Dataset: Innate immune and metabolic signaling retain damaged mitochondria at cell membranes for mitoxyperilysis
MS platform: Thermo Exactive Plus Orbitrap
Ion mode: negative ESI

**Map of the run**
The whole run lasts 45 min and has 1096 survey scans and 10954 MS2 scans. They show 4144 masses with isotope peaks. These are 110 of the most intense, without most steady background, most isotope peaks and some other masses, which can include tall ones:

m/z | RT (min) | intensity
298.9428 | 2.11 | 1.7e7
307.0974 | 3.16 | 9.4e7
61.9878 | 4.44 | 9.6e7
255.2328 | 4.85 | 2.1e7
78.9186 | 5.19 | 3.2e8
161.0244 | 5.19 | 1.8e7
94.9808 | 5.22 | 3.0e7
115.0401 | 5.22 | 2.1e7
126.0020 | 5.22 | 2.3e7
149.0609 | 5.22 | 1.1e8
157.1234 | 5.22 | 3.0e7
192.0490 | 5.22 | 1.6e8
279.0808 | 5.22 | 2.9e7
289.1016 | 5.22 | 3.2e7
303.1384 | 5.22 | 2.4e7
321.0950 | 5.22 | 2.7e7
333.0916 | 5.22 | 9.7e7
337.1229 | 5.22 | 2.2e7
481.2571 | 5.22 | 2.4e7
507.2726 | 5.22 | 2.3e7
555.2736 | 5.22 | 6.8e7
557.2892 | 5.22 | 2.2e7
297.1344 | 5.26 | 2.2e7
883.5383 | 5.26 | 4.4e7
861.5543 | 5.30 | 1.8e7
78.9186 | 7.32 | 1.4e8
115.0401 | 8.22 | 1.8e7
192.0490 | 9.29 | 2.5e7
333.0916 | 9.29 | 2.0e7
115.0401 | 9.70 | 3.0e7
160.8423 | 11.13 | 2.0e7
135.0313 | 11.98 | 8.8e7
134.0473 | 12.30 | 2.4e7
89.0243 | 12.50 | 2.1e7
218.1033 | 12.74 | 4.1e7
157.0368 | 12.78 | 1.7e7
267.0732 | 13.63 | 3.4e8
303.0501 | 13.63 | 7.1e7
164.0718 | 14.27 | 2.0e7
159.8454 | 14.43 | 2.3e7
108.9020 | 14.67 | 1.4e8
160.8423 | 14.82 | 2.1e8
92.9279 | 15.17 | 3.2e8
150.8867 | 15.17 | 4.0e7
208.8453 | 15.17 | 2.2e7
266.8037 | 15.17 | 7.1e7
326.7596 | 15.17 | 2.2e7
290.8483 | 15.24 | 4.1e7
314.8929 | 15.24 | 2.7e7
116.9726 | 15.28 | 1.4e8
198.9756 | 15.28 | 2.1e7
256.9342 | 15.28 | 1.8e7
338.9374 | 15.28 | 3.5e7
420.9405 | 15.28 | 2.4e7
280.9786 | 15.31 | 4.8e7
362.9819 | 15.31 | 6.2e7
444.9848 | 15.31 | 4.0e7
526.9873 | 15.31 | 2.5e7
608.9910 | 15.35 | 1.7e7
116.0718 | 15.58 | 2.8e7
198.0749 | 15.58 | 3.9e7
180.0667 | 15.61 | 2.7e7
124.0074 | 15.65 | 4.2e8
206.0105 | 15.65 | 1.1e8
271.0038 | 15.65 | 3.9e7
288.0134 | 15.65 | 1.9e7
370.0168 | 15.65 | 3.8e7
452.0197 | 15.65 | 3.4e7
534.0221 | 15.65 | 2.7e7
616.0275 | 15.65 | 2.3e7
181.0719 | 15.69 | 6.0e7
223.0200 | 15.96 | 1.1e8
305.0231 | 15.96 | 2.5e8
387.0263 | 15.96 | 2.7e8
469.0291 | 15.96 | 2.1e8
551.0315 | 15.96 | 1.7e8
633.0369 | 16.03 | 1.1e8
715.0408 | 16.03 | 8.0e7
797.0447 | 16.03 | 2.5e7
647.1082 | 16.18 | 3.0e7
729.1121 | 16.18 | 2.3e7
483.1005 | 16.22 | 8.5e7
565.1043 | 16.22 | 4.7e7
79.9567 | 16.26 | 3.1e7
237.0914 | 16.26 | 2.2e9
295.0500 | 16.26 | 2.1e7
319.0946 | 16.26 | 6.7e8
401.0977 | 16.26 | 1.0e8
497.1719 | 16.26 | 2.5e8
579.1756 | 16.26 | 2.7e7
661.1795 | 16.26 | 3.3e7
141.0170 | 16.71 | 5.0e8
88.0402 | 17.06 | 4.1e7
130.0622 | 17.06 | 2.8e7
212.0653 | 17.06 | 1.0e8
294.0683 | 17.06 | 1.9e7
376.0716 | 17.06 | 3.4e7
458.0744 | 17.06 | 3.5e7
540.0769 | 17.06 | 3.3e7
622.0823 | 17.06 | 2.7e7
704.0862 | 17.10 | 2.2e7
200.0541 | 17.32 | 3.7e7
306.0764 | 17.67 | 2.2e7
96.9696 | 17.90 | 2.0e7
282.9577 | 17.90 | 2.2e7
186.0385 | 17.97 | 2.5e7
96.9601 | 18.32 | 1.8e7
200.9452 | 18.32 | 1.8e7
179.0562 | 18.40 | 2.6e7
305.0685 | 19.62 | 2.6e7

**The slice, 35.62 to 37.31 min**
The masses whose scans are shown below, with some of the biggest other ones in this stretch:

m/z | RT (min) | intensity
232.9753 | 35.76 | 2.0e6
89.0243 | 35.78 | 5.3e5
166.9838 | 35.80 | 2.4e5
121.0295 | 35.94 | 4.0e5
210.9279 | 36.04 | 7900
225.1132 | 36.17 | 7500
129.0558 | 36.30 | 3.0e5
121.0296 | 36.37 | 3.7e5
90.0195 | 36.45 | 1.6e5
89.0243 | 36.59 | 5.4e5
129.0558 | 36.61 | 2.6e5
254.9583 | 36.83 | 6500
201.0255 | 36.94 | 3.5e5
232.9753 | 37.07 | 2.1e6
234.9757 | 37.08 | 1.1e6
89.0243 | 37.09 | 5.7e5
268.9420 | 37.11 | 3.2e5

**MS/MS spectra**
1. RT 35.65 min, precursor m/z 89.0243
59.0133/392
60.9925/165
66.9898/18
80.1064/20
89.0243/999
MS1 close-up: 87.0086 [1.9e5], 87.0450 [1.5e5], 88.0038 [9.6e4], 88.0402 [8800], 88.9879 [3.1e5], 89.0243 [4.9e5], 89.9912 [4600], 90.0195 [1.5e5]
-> Likely formula C3H6O3 ([M-H]-, ion C3H5O3-). (p = 0.80).
Annotated peaks: m/z 59.0133 C2H3O2- loss of CH2O | m/z 60.9925 CHO3- loss of C2H4 | m/z 89.0243 precursor
Chance of each structure for C3H6O3 [M-H]-: oxetane-2,2-diol, OC1(O)CCO1 0.06 | 2-methyloxirane-2,3-diol, CC1(O)OC1O 0.04 | Methoxyacetic acid, COCC(=O)O 0.04 | 2-(hydroxymethyl)oxiran-2-ol, OCC1(O)CO1 0.03 | none of these 0.83

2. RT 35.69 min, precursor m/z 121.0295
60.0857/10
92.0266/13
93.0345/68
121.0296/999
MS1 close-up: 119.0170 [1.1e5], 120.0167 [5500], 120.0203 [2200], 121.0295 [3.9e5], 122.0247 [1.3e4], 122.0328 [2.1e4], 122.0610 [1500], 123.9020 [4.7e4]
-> Likely formula C7H6O2 ([M-H]-, ion C7H5O2-). (p = 0.96).
Annotated peaks: m/z 92.0266 C6H4O-• | m/z 93.0345 C6H5O- loss of CO | m/z 121.0296 precursor

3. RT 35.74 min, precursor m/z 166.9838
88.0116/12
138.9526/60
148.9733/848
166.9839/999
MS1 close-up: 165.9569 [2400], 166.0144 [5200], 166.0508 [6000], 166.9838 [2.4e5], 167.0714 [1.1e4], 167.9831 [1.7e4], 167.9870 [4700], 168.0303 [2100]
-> Likely inorganic or metal-containing ion. A better scan would help confirm this. (p = 0.78)

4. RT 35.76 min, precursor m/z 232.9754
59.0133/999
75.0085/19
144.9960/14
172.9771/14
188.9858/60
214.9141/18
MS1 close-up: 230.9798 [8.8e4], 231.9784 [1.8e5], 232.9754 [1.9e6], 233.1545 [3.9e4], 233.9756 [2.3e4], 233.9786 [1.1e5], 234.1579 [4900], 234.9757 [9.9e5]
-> Fragments with one fitting formula: 59.0133 C2H3O2-. Tentative formulas, best first: C7H5O7S-, score 0.31.

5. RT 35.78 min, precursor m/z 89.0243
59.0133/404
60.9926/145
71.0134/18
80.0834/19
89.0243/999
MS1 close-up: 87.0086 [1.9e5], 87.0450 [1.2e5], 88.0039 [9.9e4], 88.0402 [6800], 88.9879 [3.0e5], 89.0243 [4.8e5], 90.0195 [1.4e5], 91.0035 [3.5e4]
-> Likely formula C3H6O3 ([M-H]-, ion C3H5O3-). (p = 0.89).
Annotated peaks: m/z 59.0133 C2H3O2- loss of CH2O | m/z 60.9926 CHO3- loss of C2H4 | m/z 71.0134 C3H3O2- loss of H2O | m/z 89.0243 precursor
Chance of each structure for C3H6O3 [M-H]-: 3-hydroxypropionic acid, O=C(O)CCO 0.49 | Dihydroxyacetone, O=C(CO)CO 0.14 | oxetane-2,2-diol, OC1(O)CCO1 0.03 | none of these 0.34

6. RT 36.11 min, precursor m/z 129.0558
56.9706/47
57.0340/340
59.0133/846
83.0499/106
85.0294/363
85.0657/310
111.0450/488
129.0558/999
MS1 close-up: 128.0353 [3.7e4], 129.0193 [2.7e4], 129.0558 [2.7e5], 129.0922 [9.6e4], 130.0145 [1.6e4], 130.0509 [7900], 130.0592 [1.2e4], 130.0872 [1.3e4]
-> Ion formula C6H9O3-; adduct and structure open. (p = 1.00).
Annotated peaks: m/z 57.0340 C3H5O- loss of C3H4O2 | m/z 59.0133 C2H3O2- loss of C4H6O | m/z 83.0499 C5H7O- loss of CH2O2 | m/z 85.0294 C4H5O2- loss of C2H4O | m/z 85.0657 C5H9O- loss of CO2 | m/z 111.0450 C6H7O2- loss of H2O | m/z 129.0558 precursor

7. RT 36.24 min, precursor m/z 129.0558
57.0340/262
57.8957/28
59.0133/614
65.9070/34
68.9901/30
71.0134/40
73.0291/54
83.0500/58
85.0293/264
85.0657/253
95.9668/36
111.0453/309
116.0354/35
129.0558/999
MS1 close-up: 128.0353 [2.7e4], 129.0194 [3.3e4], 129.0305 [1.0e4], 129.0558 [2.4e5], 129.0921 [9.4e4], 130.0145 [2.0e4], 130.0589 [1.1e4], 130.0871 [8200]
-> Ion formula C6H9O3-; adduct and structure open. (p = 1.00).
Annotated peaks: m/z 57.0340 C3H5O- loss of C3H4O2 | m/z 59.0133 C2H3O2- loss of C4H6O | m/z 71.0134 C3H3O2- loss of C3H6O | m/z 73.0291 C3H5O2- loss of C3H4O | m/z 83.0500 C5H7O- loss of CH2O2 | m/z 85.0293 C4H5O2- loss of C2H4O | m/z 85.0657 C5H9O- loss of CO2 | m/z 111.0453 C6H7O2- loss of H2O | m/z 129.0558 precursor

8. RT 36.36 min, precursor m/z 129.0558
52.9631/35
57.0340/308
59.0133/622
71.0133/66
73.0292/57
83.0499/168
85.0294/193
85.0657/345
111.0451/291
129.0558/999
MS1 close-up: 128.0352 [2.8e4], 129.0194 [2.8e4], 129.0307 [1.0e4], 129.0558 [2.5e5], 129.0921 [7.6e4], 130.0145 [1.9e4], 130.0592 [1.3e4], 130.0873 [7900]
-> Ion formula C6H9O3-; adduct and structure open. (p = 1.00).
Annotated peaks: m/z 57.0340 C3H5O- loss of C3H4O2 | m/z 59.0133 C2H3O2- loss of C4H6O | m/z 71.0133 C3H3O2- loss of C3H6O | m/z 73.0292 C3H5O2- loss of C3H4O | m/z 83.0499 C5H7O- loss of CH2O2 | m/z 85.0294 C4H5O2- loss of C2H4O | m/z 85.0657 C5H9O- loss of CO2 | m/z 111.0451 C6H7O2- loss of H2O | m/z 129.0558 precursor

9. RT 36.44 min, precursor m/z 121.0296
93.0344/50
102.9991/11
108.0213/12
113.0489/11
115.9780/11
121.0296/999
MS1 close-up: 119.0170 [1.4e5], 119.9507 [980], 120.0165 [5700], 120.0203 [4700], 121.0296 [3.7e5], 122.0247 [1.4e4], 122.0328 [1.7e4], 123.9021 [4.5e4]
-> Likely formula C7H6O2 ([M-H]-, ion C7H5O2-). (p = 0.98).
Annotated peaks: m/z 93.0344 C6H5O- loss of CO | m/z 108.0213 C6H4O2-• | m/z 121.0296 precursor

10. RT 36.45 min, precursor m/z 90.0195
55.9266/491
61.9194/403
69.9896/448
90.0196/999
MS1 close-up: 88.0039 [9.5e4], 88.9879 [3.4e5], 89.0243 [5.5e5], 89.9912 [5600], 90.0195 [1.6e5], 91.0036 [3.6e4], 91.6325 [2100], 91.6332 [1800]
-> Best ion formula, uncertain: C2H4NO3-. Much of the strong signal is not assigned to this ion.

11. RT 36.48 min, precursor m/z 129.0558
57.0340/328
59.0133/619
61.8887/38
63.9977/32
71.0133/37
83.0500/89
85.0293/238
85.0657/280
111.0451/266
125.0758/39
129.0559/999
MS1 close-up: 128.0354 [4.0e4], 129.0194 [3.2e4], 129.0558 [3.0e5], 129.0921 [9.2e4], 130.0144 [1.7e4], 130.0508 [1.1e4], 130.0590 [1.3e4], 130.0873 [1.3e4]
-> Ion formula C6H9O3-; adduct and structure open. (p = 1.00).
Annotated peaks: m/z 57.0340 C3H5O- loss of C3H4O2 | m/z 59.0133 C2H3O2- loss of C4H6O | m/z 71.0133 C3H3O2- loss of C3H6O | m/z 83.0500 C5H7O- loss of CH2O2 | m/z 85.0293 C4H5O2- loss of C2H4O | m/z 85.0657 C5H9O- loss of CO2 | m/z 111.0451 C6H7O2- loss of H2O | m/z 129.0559 precursor

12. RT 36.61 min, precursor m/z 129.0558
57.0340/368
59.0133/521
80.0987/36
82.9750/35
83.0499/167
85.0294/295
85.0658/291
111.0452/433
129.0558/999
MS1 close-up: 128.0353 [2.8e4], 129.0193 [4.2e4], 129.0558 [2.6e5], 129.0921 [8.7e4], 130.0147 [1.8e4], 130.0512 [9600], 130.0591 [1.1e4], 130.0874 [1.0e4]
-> Ion formula C6H9O3-; adduct and structure open. (p = 1.00).
Annotated peaks: m/z 57.0340 C3H5O- loss of C3H4O2 | m/z 59.0133 C2H3O2- loss of C4H6O | m/z 83.0499 C5H7O- loss of CH2O2 | m/z 85.0294 C4H5O2- loss of C2H4O | m/z 85.0658 C5H9O- loss of CO2 | m/z 111.0452 C6H7O2- loss of H2O | m/z 129.0558 precursor

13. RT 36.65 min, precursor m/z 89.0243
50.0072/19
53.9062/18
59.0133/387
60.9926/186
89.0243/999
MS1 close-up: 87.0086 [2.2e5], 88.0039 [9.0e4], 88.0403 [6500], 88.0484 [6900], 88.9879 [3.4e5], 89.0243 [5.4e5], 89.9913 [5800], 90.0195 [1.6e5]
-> Likely formula C3H6O3 ([M-H]-, ion C3H5O3-). (p = 0.97).
Annotated peaks: m/z 59.0133 C2H3O2- loss of CH2O | m/z 60.9926 CHO3- loss of C2H4 | m/z 89.0243 precursor
Chance of each structure for C3H6O3 [M-H]-: 3-hydroxypropionic acid, O=C(O)CCO 0.36 | Dihydroxyacetone, O=C(CO)CO 0.14 | oxetane-2,2-diol, OC1(O)CCO1 0.09 | monoethyl carbonate, CCOC(=O)O 0.04 | none of these 0.37

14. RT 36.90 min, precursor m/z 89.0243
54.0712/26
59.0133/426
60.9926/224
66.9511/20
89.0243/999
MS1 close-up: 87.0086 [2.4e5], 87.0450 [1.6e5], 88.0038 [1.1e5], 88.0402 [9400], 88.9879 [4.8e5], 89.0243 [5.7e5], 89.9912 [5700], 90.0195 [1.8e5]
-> Best ion formula, uncertain: C3H5O3-. (p = 0.73).
Annotated peaks: m/z 59.0133 C2H3O2- loss of CH2O | m/z 60.9926 CHO3- loss of C2H4 | m/z 89.0243 precursor
Chance of each structure for C3H6O3 [M-H]-: 3-hydroxypropionic acid, O=C(O)CCO 0.10 | oxetane-2,2-diol, OC1(O)CCO1 0.06 | 3-(hydroxymethyl)oxiran-2-ol, OCC1OC1O 0.04 | Methoxyacetic acid, COCC(=O)O 0.04 | none of these 0.76

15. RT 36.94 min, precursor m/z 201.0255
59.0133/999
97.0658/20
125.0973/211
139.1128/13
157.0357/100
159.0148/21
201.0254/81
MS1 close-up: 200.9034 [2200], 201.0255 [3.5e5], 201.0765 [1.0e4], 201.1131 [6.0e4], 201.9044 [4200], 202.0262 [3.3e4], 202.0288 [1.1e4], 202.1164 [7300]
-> Precursor loses CO2 to 157.0357.

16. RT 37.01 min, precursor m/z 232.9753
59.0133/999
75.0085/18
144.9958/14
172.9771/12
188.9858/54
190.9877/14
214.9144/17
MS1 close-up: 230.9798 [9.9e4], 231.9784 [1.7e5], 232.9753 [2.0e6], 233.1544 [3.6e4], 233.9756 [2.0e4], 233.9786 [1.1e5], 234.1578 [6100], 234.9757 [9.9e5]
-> Fragments with one fitting formula: 59.0133 C2H3O2-. Tentative formulas, best first: C7H5O7S-, score 0.25.

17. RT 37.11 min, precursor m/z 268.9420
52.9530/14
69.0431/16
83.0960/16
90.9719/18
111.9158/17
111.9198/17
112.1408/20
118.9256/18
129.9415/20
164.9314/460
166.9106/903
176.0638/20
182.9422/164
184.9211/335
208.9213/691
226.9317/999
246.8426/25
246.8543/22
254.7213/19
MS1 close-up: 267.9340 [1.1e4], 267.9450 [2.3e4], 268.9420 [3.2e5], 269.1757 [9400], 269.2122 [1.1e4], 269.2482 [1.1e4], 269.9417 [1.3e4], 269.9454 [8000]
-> Likely inorganic or metal-containing ion. (p = 0.80)

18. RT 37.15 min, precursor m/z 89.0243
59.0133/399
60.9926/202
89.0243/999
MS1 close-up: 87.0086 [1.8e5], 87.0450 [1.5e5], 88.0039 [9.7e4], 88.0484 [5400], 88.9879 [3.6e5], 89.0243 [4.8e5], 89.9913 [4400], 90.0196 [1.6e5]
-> Likely formula C3H6O3 ([M-H]-, ion C3H5O3-). (p = 0.89).
Annotated peaks: m/z 59.0133 C2H3O2- loss of CH2O | m/z 60.9926 CHO3- loss of C2H4 | m/z 89.0243 precursor
Chance of each structure for C3H6O3 [M-H]-: 3-hydroxypropionic acid, O=C(O)CCO 0.49 | Dihydroxyacetone, O=C(CO)CO 0.14 | oxetane-2,2-diol, OC1(O)CCO1 0.03 | none of these 0.34

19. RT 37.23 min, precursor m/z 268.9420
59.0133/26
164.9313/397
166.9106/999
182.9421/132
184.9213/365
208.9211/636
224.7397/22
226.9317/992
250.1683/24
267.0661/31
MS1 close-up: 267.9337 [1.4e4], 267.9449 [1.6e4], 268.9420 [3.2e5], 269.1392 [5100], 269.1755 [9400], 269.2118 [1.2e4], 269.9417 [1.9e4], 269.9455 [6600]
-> Likely inorganic or metal-containing ion. (p = 0.80)

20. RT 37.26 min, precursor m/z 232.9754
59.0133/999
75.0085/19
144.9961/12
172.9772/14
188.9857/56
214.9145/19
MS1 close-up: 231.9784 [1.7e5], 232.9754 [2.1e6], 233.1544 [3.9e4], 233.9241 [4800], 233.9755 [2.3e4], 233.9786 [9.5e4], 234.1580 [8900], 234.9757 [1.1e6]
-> Fragments with one fitting formula: 59.0133 C2H3O2-. Tentative formulas, best first: C7H5O7S-, score 0.21.

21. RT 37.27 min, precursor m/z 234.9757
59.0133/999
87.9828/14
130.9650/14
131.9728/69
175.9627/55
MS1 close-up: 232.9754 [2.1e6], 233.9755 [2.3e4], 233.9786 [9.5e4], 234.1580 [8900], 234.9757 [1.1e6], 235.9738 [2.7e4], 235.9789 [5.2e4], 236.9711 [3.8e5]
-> Fragments with one fitting formula: 59.0133 C2H3O2-. Tentative formulas, best first: C6H4ClN2O6-, score 0.20.

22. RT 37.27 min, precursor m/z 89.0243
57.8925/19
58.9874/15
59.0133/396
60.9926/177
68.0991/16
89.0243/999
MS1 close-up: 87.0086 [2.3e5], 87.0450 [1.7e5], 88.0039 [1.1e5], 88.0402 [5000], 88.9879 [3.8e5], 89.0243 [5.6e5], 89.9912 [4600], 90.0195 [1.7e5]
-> Likely formula C3H6O3 ([M-H]-, ion C3H5O3-). (p = 0.85).
Annotated peaks: m/z 59.0133 C2H3O2- loss of CH2O | m/z 60.9926 CHO3- loss of C2H4 | m/z 89.0243 precursor
Chance of each structure for C3H6O3 [M-H]-: 2-methyloxirane-2,3-diol, CC1(O)OC1O 0.13 | Methoxyacetic acid, COCC(=O)O 0.10 | oxetane-2,2-diol, OC1(O)CCO1 0.10 | Glyceraldehyde, O=CC(O)CO 0.09 | none of these 0.58

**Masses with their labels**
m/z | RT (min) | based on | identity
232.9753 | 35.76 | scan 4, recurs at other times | no label (perhaps background, or a peak's tail)
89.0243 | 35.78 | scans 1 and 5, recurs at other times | probably C3H6O3 [M-H]- (perhaps background, or a peak's tail)
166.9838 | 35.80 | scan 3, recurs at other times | probably an inorganic or metal-containing ion (perhaps background, or a peak's tail)
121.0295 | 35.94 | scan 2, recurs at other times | probably C7H6O2 [M-H]- (perhaps background, or a peak's tail)
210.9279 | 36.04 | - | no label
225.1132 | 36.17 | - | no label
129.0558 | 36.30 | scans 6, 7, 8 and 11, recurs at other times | C6H9O3- (perhaps background, or a peak's tail)
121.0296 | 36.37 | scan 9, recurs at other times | probably C7H6O2 [M-H]- (perhaps background, or a peak's tail)
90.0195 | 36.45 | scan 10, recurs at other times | tentatively C2H4NO3- (the spectrum may be mixed) (perhaps background, or a peak's tail)
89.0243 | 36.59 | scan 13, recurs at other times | probably C3H6O3 [M-H]- (perhaps background, or a peak's tail)
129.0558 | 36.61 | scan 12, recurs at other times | C6H9O3- (perhaps background, or a peak's tail)
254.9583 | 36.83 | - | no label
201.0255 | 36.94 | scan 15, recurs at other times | no label (perhaps background, or a peak's tail)
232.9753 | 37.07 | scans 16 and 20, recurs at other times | no label (perhaps background, or a peak's tail)
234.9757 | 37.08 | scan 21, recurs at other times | no label (perhaps background, or a peak's tail)
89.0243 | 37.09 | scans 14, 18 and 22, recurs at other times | probably C3H6O3 [M-H]- (perhaps background, or a peak's tail)
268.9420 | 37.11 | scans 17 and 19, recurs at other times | probably an inorganic or metal-containing ion (perhaps background, or a peak's tail)